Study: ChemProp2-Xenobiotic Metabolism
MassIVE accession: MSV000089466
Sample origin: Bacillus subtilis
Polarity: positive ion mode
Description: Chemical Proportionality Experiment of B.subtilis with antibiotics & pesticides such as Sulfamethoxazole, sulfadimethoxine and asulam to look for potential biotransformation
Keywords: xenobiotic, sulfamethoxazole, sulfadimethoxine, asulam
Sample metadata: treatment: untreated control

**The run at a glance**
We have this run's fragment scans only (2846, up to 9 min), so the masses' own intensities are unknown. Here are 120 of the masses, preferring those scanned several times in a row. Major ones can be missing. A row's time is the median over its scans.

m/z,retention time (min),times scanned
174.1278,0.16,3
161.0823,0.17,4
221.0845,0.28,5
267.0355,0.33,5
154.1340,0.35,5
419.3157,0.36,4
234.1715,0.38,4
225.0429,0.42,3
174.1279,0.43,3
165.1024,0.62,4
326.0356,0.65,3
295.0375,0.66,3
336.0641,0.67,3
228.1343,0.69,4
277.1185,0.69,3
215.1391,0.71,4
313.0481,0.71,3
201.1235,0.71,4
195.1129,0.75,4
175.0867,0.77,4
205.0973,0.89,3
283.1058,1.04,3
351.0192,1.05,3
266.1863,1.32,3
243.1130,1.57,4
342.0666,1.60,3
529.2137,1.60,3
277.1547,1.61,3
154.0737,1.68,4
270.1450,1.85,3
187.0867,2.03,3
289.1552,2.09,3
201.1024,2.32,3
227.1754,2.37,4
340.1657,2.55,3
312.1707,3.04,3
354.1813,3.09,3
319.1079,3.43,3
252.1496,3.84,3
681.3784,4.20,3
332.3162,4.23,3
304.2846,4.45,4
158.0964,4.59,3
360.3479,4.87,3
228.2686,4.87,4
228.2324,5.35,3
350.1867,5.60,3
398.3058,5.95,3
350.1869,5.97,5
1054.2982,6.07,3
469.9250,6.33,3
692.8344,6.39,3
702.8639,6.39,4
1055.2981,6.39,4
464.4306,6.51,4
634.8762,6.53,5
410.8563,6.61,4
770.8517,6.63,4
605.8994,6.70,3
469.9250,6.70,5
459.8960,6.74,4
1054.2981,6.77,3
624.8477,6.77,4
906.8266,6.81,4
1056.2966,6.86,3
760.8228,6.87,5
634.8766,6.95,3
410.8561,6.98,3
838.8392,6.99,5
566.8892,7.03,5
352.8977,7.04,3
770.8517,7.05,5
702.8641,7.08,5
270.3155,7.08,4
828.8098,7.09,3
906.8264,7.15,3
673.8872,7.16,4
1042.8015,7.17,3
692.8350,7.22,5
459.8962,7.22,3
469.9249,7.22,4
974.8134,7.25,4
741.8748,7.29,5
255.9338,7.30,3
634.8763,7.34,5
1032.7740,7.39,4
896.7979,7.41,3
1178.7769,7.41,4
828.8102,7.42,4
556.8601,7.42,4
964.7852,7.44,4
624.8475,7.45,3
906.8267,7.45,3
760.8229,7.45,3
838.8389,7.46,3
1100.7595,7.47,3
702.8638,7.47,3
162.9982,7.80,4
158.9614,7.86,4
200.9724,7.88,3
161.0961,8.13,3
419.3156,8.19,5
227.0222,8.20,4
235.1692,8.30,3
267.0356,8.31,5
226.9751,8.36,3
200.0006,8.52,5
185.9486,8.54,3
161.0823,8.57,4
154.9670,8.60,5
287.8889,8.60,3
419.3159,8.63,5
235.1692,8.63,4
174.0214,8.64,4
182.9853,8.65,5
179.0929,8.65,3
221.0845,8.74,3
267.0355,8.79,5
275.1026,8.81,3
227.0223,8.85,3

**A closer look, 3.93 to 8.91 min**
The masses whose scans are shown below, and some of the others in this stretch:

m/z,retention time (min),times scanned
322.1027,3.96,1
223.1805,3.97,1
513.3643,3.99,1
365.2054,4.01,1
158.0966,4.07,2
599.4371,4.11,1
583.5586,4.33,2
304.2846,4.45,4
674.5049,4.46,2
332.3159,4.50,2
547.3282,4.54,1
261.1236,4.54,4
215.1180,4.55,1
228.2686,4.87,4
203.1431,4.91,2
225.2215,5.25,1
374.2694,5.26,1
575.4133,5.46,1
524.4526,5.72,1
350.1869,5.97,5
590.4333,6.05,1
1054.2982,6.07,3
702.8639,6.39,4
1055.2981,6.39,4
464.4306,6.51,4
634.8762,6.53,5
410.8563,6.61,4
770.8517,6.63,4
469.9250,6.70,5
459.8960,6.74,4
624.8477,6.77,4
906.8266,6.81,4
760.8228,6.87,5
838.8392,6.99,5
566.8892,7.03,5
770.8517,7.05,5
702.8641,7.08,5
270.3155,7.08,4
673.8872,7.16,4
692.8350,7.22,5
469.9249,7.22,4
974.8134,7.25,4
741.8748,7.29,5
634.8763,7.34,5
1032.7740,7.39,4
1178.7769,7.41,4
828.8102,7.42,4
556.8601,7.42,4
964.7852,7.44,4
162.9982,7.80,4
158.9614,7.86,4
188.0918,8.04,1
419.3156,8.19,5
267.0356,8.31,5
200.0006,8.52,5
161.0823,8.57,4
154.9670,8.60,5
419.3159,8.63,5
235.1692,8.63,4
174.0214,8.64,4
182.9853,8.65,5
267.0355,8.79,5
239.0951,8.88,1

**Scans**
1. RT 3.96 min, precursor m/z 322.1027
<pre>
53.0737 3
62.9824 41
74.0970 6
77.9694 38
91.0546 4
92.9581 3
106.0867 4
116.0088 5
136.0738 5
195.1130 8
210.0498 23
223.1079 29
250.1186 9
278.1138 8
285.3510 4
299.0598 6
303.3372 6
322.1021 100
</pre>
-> Neutral losses: CO2 to 278.1138. Low-mass fragments fit 106.0867 C4H12NO2+, 91.0546 C7H7+.

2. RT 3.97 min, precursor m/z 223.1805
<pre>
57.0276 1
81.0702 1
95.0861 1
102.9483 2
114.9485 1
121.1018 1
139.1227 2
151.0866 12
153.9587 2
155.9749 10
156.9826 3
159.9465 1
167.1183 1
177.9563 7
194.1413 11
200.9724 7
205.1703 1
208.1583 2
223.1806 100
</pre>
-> C13H23N2O+; most likely C13H22N2O as [M+H]+. No structure assigned.

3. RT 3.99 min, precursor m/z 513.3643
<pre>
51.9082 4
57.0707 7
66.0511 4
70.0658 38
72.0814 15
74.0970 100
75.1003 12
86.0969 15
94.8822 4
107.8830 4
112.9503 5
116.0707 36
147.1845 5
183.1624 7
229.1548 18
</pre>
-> Low-mass fragments fit 116.0707 C5H10NO2+, 86.0969 C5H12N+.

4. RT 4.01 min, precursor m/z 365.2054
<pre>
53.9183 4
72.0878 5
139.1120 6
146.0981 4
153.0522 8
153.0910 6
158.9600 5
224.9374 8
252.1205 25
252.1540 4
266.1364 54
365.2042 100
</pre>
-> C17H30N2NaO5+; most likely C17H30N2O5 as [M+Na]+. No structure assigned. Class: Carboxylic acids and derivatives.
Structure candidates for C17H30N2O5 [M+Na]+, most likely first: CC(C)CC(=O)C(=O)NC(CC(C)C)C(=O)NC(C(=O)O)C(C)C (in silico), p=6%; CCC(C)C(NC(=O)C(=O)CC(C)C)C(=O)NC(C(=O)O)C(C)C (in silico), p=6%; CCC(C)C(=O)C(=O)NC(CC(C)C)C(=O)NC(C(=O)O)C(C)C (in silico), p=3%; other, p=85%
Fragment ions: 365.2042 = C17H30N2NaO5+ (precursor); 266.1364 = C12H21NNaO4+ (C5H9NO lost); 252.1205 = C11H19NNaO4+; 153.0910 = C9H13O2+; 153.0522 = C6H10NaO3+; 139.1120 = C9H15O+

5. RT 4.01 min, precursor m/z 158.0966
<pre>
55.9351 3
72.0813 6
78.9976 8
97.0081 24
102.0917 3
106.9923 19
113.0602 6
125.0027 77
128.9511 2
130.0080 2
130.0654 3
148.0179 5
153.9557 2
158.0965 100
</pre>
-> Ion formula probably C11H12N+. Possibly formed in the source. Much of the strong signal is not assigned to this ion.

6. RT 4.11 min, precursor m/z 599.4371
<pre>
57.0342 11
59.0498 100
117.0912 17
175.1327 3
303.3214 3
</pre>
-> [M+H]+ of C30H62O11; probably PPG (10), CC(O)COC(C)COC(C)COC(C)COC(C)COC(C)COC(C)COC(C)COC(C)COC(C)CO or a near isomer.
Structure candidates for C30H62O11 [M+H]+, most likely first: PPG (10), CC(O)COC(C)COC(C)COC(C)COC(C)COC(C)COC(C)COC(C)COC(C)COC(C)CO, p=45%; CC(O)COC(C)COC(C)COC(C)COC(C)COCC(C)OCC(C)OCC(C)OCC(C)OCC(C)O, p=11%; other, p=44%
Fragment ions: 117.0912 = C6H13O2+; 59.0498 = C3H7O+; 57.0342 = C3H5O+

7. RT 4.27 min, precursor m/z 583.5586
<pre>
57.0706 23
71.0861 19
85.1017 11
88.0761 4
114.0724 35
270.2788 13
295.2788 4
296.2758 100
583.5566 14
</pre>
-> Low-mass fragments fit 85.1017 C6H13+, 71.0861 C5H11+.

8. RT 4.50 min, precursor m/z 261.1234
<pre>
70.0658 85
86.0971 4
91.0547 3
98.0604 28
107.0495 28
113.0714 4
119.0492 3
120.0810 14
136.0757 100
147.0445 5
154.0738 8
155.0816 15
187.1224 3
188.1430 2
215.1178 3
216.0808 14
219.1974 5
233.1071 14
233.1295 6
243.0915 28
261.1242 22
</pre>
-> [M+H]+, C14H16N2O3, C(c1ccc(O)cc1)C1N=C(O)C2CCCN2C1=O, cyclo(tyrosyl-prolyl) [level 2].
Fragment ions: 261.1242 = C14H17N2O3+ (precursor); 233.1295 = C13H17N2O2+ (CO lost); 155.0816 = C7H11N2O2+ (piece *C1N=C(O)C2CCCN2C1=O); 147.0445 = C9H7O2+; 136.0757 = C8H10NO+ tyrosine immonium; 119.0492 = C8H7O+; 113.0714 = C5H9N2O+; 107.0495 = C7H7O+ hydroxybenzyl; 98.0604 = C5H8NO+; 70.0658 = C4H8N+ pyrrolinium (proline/pyrrolidine immonium)

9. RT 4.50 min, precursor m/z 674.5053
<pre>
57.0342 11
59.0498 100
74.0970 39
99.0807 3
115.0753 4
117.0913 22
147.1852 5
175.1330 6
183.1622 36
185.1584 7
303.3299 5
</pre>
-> Ion formula C33H72NO12+; adduct and structure open.
Fragment ions: 175.1330 = C9H19O3+; 117.0913 = C6H13O2+; 59.0498 = C3H7O+; 57.0342 = C3H5O+

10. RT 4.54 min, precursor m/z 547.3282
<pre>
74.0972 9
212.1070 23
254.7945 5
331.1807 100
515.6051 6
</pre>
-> Formula candidates: C32H43N4O4+, score 0.08.

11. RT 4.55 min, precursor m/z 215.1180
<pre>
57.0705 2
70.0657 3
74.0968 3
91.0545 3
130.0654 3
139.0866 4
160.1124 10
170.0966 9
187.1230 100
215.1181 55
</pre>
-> Ion formula C13H15N2O+; adduct and structure open.
Fragment ions: 215.1181 = C13H15N2O+ (precursor); 187.1230 = C12H15N2+ (CO lost); 170.0966 = C12H12N+ (CH3NO lost); 160.1124 = C11H14N+ (C2HNO lost); 139.0866 = C7H11N2O+ (C6H4 lost)

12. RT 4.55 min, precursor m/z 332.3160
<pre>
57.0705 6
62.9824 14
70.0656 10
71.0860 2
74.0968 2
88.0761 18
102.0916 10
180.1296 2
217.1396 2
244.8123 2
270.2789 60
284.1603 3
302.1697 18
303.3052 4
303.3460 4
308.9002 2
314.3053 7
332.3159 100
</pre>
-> Ion formula C19H42NO3+; adduct and structure open.
Fragment ions: 332.3159 = C19H42NO3+ (precursor); 314.3053 = C19H40NO2+ (H2O lost); 270.2789 = C17H36NO+ (C2H6O2 lost); 57.0705 = C4H9+

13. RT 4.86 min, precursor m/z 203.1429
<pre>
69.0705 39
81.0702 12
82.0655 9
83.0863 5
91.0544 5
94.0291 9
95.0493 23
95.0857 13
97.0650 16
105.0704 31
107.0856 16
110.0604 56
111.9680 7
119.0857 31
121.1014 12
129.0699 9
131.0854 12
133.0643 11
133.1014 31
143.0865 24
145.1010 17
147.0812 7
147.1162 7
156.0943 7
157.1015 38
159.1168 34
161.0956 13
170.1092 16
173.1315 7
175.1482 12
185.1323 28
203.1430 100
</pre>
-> Ion formula C14H19O+; adduct and structure open.
Fragment ions: 203.1430 = C14H19O+ (precursor); 185.1323 = C14H17+ (H2O lost); 175.1482 = C13H19+ (CO lost); 170.1092 = C13H14+•; 161.0956 = C11H13O+ (C3H6 lost); 159.1168 = C12H15+ (C2H4O lost); 157.1015 = C12H13+ (C2H6O lost); 156.0943 = C12H12+•; 147.1162 = C11H15+ (C3H4O lost); 147.0812 = C10H11O+ (C4H8 lost); 145.1010 = C11H13+ (C3H6O lost); 143.0865 = C11H11+ (C3H8O lost); 133.1014 = C10H13+ (C4H6O lost); 133.0643 = C9H9O+ (C5H10 lost); 131.0854 = C10H11+ (C4H8O lost); 129.0699 = C10H9+ (C4H10O lost); 121.1014 = C9H13+ (C5H6O lost); 119.0857 = C9H11+ (C5H8O lost); 107.0856 = C8H11+ (C6H8O lost); 105.0704 = C8H9+ (C6H10O lost); 97.0650 = C6H9O+; 95.0857 = C7H11+; 95.0493 = C6H7O+; 91.0544 = C7H7+; 83.0863 = C6H11+; 81.0702 = C6H9+; 69.0705 = C5H9+

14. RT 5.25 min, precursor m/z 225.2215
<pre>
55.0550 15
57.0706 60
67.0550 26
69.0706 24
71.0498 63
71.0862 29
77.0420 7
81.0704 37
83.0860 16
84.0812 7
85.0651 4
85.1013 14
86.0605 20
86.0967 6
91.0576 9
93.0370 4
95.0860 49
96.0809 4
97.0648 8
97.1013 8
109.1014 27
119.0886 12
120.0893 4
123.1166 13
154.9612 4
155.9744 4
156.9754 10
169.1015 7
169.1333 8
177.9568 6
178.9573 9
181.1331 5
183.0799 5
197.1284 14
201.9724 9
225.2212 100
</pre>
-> Low-mass fragments fit 123.1166 C9H15+, 109.1014 C8H13+, 97.1013 C7H13+, 97.0648 C6H9O+, 95.0860 C7H11+, 85.1013 C6H13+, 85.0651 C5H9O+, 83.0860 C6H11+, 81.0704 C6H9+.

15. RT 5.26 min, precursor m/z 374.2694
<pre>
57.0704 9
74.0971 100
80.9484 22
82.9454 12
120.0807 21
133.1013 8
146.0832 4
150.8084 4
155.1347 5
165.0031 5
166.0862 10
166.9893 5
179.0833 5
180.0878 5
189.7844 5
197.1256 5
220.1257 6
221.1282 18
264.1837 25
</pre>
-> Ion formula probably C23H36NO3+.
Fragment ions: 166.0862 = C9H12NO2+; 133.1013 = C10H13+; 120.0807 = C8H10N+; 74.0971 = C4H12N+; 57.0704 = C4H9+

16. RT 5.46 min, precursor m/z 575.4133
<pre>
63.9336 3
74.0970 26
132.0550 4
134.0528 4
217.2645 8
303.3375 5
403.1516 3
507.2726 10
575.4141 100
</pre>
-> Ion formula C29H60NaO9+; adduct and structure open. Another ion of the same compound would help confirm this.

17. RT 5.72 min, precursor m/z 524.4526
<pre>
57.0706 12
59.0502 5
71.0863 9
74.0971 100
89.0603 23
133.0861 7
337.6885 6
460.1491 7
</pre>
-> Ion formula C28H62NO7+; adduct and structure open. A better scan would help confirm this.
Fragment ions: 71.0863 = C5H11+; 59.0502 = C3H7O+; 57.0706 = C4H9+

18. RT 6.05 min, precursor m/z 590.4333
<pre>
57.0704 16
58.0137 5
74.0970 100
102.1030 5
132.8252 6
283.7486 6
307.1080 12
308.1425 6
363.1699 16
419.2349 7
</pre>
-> Low-mass fragments fit 102.1030 C4H12N3+, 57.0704 C4H9+.

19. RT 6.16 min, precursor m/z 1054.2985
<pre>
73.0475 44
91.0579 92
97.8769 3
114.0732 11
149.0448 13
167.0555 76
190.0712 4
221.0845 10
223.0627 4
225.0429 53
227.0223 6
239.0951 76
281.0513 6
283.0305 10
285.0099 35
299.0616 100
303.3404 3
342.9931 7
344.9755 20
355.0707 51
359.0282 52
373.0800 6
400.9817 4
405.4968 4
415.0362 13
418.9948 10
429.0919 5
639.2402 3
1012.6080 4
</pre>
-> Reads as siloxane background ion.

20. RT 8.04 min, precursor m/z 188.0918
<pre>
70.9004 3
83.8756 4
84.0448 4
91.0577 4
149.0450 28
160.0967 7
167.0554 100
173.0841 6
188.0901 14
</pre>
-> Reads as siloxane background ion.

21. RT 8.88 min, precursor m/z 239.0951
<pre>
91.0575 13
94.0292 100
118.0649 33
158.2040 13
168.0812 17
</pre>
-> Low-mass fragments fit 168.0812 C12H10N+, 118.0649 C8H8N+, 94.0292 C5H4NO+.

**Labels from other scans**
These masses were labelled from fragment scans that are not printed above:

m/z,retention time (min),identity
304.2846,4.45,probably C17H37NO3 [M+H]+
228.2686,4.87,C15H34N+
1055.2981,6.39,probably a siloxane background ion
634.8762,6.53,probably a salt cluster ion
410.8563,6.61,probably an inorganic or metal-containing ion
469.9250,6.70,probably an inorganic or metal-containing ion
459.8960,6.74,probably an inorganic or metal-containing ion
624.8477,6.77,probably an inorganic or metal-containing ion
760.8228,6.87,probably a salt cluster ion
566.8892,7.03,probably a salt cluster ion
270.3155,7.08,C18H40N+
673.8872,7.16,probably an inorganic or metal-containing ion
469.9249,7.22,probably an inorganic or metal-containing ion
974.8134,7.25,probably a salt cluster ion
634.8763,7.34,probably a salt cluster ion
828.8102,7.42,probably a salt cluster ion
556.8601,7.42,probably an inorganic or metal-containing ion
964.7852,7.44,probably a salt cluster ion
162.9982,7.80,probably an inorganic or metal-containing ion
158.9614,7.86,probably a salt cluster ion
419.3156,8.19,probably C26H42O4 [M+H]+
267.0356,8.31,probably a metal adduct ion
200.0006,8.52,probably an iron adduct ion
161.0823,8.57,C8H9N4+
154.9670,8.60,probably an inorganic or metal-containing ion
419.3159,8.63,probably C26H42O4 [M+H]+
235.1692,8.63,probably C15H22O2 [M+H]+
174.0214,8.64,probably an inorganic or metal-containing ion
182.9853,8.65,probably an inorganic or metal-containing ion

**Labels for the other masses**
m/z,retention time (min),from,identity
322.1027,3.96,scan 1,not assigned
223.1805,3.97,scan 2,probably C13H22N2O [M+H]+
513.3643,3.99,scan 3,not assigned
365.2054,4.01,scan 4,probably C17H30N2O5 [M+Na]+
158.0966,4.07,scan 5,tentatively C11H12N+ (the spectrum may be mixed)
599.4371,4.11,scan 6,"likely PPG (10) or an isomer, C30H62O11 [M+H]+, usually a lab contaminant"
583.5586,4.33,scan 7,not assigned
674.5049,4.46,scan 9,C33H72NO12+
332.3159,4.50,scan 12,C19H42NO3+
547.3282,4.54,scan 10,not assigned
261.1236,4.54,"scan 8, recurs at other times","putatively cyclo(tyrosyl-prolyl), C14H16N2O3 [M+H]+ (perhaps background, or a peak's tail)"
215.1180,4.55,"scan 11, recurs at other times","C13H15N2O+ (perhaps background, or a peak's tail)"
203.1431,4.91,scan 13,C14H19O+
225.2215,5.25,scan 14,not assigned
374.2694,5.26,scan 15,tentatively C23H36NO3+
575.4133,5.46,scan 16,probably C29H60NaO9+
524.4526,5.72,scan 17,probably C28H62NO7+
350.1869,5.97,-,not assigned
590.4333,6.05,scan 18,not assigned
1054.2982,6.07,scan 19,probably a siloxane background ion
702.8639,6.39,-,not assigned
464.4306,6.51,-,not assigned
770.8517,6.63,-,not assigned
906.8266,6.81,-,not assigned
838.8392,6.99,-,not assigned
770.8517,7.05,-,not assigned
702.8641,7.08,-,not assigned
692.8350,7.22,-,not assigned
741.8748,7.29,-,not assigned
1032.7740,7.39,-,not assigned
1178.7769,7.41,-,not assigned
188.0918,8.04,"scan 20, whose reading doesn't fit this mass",not assigned
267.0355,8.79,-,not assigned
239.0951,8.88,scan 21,not assigned